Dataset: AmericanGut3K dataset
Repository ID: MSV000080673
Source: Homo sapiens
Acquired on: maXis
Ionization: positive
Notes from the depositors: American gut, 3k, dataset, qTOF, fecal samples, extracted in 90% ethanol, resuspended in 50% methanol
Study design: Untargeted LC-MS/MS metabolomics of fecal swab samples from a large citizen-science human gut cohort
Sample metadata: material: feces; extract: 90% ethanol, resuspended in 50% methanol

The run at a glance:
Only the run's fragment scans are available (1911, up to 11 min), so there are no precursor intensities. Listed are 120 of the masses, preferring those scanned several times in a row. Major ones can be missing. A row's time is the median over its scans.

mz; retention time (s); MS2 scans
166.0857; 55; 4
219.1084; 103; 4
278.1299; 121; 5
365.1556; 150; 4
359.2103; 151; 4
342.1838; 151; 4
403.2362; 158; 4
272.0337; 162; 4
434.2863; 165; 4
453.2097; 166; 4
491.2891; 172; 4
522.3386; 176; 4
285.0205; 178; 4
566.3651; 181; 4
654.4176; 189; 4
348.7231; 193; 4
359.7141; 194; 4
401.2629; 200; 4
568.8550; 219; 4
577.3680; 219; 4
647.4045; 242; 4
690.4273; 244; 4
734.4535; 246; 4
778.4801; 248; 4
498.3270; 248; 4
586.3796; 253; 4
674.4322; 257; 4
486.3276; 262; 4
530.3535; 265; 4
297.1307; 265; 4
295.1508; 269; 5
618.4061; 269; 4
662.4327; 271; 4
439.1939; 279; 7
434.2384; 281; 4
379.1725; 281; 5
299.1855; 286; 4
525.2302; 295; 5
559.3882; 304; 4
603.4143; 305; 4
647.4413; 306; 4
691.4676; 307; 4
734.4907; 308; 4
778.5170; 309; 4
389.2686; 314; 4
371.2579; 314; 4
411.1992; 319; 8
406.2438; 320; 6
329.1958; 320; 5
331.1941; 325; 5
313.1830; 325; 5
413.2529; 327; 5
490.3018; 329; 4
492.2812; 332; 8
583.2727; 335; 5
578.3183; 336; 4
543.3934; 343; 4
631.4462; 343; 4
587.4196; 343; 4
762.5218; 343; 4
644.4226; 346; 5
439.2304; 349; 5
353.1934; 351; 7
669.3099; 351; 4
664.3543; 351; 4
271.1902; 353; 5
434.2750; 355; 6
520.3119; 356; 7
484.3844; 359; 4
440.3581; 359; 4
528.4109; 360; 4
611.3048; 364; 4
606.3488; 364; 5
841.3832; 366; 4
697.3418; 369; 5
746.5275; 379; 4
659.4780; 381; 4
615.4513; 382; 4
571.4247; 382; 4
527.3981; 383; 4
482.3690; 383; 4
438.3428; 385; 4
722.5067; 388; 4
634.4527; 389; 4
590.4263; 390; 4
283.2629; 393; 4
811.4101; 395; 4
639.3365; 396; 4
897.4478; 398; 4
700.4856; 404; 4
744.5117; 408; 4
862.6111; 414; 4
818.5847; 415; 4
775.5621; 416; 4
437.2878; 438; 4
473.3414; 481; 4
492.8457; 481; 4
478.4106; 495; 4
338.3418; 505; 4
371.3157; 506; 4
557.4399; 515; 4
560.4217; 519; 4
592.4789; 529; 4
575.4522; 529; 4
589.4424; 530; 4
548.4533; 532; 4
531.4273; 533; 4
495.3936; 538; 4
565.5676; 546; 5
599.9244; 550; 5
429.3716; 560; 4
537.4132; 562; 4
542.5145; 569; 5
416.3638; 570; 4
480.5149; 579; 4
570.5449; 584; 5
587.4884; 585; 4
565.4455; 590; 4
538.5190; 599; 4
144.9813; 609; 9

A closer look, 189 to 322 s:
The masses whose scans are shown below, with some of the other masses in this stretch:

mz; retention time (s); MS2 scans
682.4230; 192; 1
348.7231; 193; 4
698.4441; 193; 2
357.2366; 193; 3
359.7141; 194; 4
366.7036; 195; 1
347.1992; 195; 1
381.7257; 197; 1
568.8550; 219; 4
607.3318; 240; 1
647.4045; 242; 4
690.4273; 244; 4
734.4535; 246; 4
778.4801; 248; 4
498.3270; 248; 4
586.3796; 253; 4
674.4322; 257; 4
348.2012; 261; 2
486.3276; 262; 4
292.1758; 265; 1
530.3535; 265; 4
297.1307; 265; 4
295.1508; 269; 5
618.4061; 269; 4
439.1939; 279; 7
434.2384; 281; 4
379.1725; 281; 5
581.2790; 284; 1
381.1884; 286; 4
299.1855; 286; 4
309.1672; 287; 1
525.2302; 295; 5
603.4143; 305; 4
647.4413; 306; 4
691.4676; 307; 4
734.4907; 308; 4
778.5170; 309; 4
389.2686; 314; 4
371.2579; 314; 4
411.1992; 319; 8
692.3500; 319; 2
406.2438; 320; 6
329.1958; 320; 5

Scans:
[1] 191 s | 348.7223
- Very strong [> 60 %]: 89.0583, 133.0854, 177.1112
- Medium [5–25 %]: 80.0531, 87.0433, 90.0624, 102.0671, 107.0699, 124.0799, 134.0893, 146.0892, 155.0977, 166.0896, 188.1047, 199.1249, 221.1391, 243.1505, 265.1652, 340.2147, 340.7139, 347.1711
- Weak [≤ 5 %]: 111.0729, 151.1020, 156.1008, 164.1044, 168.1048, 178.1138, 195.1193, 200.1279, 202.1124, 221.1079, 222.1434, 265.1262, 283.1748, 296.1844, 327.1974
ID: By mass alone: 107.0699 C4H11O3+, 87.0433 C4H7O2+.

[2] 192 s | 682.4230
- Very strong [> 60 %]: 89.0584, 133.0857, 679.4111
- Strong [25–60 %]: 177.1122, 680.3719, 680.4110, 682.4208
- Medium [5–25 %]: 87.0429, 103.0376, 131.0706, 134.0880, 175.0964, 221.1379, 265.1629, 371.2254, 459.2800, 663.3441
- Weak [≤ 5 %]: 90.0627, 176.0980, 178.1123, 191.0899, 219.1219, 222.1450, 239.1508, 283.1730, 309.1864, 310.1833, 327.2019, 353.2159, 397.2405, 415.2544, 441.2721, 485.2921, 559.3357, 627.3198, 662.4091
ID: Ion C29H64NO16+, likely [M+NH4]+ of C29H60O16; structure open.

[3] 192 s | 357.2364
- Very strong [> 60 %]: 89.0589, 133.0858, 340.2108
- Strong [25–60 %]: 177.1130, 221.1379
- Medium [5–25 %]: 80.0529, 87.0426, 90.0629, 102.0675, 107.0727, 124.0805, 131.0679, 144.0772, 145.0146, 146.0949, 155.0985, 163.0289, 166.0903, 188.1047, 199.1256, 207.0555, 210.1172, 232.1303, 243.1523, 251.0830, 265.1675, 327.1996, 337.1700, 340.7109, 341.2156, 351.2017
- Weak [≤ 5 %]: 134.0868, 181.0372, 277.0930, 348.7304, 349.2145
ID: Candidate ion formulas, none certain: C18H33N2O5+ 0.57; C16H34N2NaO5+ 0.10. Losses from the precursor: NH3 to 340.2108. By mass alone: 89.0589 C4H9O2+.

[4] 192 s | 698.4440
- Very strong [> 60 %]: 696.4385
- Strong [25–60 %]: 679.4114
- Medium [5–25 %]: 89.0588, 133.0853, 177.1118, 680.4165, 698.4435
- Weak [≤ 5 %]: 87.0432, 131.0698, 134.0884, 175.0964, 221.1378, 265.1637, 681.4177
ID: [M+NH4]+ of C30H62O16; best candidate, uncertain: HO-PEG15-OH, OCCOCCOCCOCCOCCOCCOCCOCCOCCOCCOCCOCCOCCOCCOCCO. What was isolated is the M+2 isotope of that ion. (p = 0.67)

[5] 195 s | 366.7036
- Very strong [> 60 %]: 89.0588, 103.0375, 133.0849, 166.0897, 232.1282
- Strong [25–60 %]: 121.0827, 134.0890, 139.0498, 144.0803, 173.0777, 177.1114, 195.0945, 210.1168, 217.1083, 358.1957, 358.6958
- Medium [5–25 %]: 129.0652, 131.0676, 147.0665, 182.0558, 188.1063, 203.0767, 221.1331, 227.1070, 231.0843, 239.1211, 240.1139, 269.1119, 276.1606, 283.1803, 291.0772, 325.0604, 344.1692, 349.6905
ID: By mass alone: 144.0803 C10H10N+, 139.0498 C6H7N2O2+, 129.0652 C5H9N2O2+, 89.0588 C4H9O2+.

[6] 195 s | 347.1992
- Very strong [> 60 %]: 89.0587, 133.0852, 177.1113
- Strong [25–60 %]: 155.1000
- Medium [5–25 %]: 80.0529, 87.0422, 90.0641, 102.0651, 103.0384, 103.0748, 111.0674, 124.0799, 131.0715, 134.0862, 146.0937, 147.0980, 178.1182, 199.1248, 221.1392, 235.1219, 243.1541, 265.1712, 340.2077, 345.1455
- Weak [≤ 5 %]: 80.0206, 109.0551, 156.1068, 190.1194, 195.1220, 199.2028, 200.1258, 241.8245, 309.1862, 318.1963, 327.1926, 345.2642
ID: Probably not a sample metabolite as such: magnesium adduct ion, MgC18H31N2OS+. (p = 0.64)

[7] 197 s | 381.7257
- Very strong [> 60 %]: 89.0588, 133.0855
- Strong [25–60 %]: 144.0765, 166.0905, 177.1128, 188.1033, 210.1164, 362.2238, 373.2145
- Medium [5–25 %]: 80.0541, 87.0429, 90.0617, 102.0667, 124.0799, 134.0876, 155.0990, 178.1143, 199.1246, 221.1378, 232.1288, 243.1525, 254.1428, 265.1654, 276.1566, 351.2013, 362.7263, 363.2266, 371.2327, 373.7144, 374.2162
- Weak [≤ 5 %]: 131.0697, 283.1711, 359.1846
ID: By mass alone: 89.0588 C4H9O2+, 87.0429 C4H7O2+.

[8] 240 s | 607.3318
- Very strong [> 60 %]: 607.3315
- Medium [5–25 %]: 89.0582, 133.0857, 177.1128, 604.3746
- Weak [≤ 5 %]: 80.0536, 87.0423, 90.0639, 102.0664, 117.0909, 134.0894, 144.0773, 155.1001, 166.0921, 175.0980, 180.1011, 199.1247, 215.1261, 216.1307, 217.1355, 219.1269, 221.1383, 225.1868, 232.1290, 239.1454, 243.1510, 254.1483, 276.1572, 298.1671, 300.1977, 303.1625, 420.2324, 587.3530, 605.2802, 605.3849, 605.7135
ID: Composition C29H51O13+; not identified further. (p = 0.98).
Peak formulas, by exact mass: 117.0909 C6H13O2+ | 215.1261 C11H19O4+ | 221.1383 C10H21O5+ | 607.3315 C29H51O13+ precursor
Structure candidates for C29H50O13 [M+H]+, most likely first: O=Cc1ccc(OCCOCCOCCOCCOCCOCCOCCOCCOCCOCCOCCO)cc1 0.13 | other 0.87

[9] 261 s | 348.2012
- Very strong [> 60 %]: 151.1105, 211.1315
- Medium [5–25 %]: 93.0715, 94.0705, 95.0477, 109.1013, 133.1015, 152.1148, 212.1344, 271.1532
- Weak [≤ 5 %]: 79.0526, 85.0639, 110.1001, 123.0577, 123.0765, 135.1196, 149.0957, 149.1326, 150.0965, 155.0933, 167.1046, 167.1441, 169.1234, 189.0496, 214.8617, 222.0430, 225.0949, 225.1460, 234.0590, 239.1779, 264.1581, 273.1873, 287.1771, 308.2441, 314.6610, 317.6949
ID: Ion C16H30NO7+, likely [M+NH4]+ of C16H26O7; structure open. (p = 0.94).
Peak formulas, by exact mass: 109.1013 C8H13+ | 151.1105 C10H15O+ | 211.1315 C12H19O3+ | 271.1532 C14H23O5+

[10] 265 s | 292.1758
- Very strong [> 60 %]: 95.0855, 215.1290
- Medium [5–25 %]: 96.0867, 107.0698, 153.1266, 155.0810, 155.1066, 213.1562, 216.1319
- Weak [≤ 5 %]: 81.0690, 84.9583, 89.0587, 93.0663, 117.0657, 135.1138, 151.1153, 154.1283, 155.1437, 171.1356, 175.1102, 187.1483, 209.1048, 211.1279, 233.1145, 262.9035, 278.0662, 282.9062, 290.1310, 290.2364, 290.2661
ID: Ion C13H26NO6+, likely [M+NH4]+ of C13H22O6; structure open. This ion alone may not settle the call. (p = 0.93).
Peak formulas, by exact mass: 95.0855 C7H11+ | 107.0698 C4H11O3+ | 153.1266 C10H17O+ | 155.1066 C9H15O2+ | 155.1437 C10H19O+

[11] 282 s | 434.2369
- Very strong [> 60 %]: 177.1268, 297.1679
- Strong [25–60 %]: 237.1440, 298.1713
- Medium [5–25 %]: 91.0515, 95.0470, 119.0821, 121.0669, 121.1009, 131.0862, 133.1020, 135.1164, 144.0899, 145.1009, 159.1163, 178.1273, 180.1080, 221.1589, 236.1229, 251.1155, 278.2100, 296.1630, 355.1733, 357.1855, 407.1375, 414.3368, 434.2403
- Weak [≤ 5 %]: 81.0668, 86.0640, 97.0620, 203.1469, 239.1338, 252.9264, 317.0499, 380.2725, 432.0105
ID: Ion C20H36NO9+, likely [M+NH4]+ of C20H32O9; structure open. (p = 0.94).
Peak formulas, by exact mass: 121.1009 C9H13+ | 131.0862 C10H11+ | 135.1164 C10H15+ | 145.1009 C11H13+ | 159.1163 C12H15+ | 177.1268 C12H17O+ | 278.2100 C17H28NO2+ | 297.1679 C16H25O5+ | 355.1733 C18H27O7+ | 434.2403 C20H36NO9+ precursor

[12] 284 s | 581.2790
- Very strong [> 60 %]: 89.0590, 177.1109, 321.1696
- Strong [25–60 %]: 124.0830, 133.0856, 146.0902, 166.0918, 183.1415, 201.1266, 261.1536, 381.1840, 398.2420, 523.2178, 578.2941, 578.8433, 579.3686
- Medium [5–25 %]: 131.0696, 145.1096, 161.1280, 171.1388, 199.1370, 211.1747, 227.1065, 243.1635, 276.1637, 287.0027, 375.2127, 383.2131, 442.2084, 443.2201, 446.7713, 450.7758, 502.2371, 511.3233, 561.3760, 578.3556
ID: By mass alone: 89.0590 C4H9O2+.

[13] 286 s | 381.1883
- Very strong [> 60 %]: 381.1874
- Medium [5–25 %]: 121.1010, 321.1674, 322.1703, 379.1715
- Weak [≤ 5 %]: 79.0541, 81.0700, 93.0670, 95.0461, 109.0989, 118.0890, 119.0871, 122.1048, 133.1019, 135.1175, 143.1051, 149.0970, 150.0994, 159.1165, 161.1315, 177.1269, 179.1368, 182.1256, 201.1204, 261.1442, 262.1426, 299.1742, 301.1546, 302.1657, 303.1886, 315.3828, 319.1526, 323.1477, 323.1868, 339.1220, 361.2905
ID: Ion C18H30NaO7+, likely [M+Na]+ of C18H30O7; structure open. (p = 0.92).
Peak formulas, by exact mass: 79.0541 C6H7+ | 81.0700 C6H9+ | 95.0461 C4H8NaO+ | 121.1010 C9H13+ | 135.1175 C10H15+ | 159.1165 C12H15+ | 161.1315 C12H17+ | 177.1269 C12H17O+ | 261.1442 C14H22NaO3+ | 321.1674 C16H26NaO5+ | 381.1874 C18H30NaO7+ precursor
Structure candidates for C18H30O7 [M+Na]+, most likely first: 2-[6-(2,4-diacetyloxybutyl)-3-methyloxan-2-yl]ethyl acetate, CC(=O)OCCC(CC1CCC(C)C(CCOC(C)=O)O1)OC(C)=O 0.15 | other 0.85

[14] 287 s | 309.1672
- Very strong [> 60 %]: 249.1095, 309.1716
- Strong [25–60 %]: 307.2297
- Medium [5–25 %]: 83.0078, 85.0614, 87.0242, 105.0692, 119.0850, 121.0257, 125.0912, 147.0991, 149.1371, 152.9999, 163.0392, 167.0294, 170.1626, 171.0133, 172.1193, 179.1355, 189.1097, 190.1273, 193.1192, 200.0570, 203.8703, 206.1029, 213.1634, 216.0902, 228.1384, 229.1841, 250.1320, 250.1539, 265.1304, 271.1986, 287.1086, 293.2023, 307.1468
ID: By mass alone: 119.0850 C9H11+, 105.0692 C8H9+.

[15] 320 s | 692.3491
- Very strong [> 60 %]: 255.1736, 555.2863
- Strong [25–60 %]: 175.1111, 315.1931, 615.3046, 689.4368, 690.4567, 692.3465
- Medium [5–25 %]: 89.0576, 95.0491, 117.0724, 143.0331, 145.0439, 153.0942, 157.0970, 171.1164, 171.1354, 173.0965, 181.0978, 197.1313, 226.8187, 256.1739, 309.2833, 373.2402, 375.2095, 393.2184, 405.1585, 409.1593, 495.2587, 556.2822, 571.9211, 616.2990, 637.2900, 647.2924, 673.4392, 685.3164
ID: Tentative composition C32H54NO15+. This ion alone may not settle the call. (p = 0.72).
Peak formulas, by exact mass: 95.0491 C6H7O+ | 143.0331 C6H7O4+ | 171.1164 C13H15+ | 173.0965 C12H13O+ | 175.1111 C12H15O+ | 197.1313 C15H17+ | 255.1736 C18H23O+ | 315.1931 C20H27O3+ | 373.2402 C26H31NO+• | 375.2095 C29H27+ | 405.1585 C14H29O13+ | 409.1593 C16H27NO11+• | 495.2587 C26H39O9+ | 616.2990 C29H46NO13+ | 637.2900 C28H47NO15+• | 647.2924 C30H47O15+ | 692.3465 C32H54NO15+ precursor

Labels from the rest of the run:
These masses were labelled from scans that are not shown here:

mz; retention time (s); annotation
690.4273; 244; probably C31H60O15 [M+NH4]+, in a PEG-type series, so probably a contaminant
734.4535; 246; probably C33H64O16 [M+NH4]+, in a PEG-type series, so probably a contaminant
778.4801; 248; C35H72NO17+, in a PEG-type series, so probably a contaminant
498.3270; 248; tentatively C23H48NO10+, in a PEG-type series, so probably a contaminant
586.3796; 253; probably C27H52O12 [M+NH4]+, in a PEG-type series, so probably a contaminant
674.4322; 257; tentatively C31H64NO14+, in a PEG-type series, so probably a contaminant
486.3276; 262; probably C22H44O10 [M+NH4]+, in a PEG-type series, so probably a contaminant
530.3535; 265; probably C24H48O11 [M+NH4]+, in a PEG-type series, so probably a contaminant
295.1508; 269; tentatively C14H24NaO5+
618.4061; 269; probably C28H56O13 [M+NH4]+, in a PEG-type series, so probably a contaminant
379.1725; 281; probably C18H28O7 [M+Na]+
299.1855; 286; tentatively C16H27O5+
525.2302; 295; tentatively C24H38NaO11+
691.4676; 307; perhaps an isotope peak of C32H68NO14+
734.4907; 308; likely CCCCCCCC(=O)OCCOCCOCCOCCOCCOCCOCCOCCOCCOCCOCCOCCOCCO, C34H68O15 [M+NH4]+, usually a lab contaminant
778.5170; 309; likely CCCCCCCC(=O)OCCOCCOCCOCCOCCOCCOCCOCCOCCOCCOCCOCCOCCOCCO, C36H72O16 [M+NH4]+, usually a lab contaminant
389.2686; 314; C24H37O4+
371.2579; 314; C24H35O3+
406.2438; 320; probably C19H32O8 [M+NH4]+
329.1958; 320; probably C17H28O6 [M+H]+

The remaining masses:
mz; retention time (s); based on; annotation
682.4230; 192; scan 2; probably C29H60O16 [M+NH4]+
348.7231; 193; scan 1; unassigned
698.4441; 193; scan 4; perhaps an isotope peak of C30H66NO16+, in a PEG-type series, so probably a contaminant
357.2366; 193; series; likely an ethoxylated polymer, one of a series with steps of C2H4O
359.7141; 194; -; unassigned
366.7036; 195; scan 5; unassigned
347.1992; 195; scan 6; probably a magnesium adduct ion
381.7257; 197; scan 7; unassigned
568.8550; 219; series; likely an ethoxylated polymer, one of a series with steps of C2H4O
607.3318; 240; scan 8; C29H51O13+
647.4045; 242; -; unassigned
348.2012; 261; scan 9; probably C16H26O7 [M+NH4]+
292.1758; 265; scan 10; probably C13H22O6 [M+NH4]+
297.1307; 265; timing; probably [M+Na]+ of the molecule that gives 292.1758 (C13H22O6)
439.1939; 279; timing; probably [M+Na]+ of the molecule that gives 434.2384 (C20H32O9)
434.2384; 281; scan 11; probably C20H32O9 [M+NH4]+
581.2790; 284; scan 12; unassigned
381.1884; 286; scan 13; probably C18H30O7 [M+Na]+
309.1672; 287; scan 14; unassigned
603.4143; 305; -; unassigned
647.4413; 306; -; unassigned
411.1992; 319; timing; probably [M+Na]+ of the molecule that gives 406.2438 (C19H32O8)
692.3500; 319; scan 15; tentatively C32H54NO15+

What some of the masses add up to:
- At 265 s, 2 masses probably come from one molecule, C13H22O6: 292.1758 [M+NH4]+ and 297.1307 [M+Na]+.
- At 281 s, 2 masses probably come from one molecule, C20H32O9: 434.2384 [M+NH4]+ and 439.1939 [M+Na]+.
- At 320 s, 2 masses probably come from one molecule, C19H32O8: 406.2438 [M+NH4]+ and 411.1992 [M+Na]+.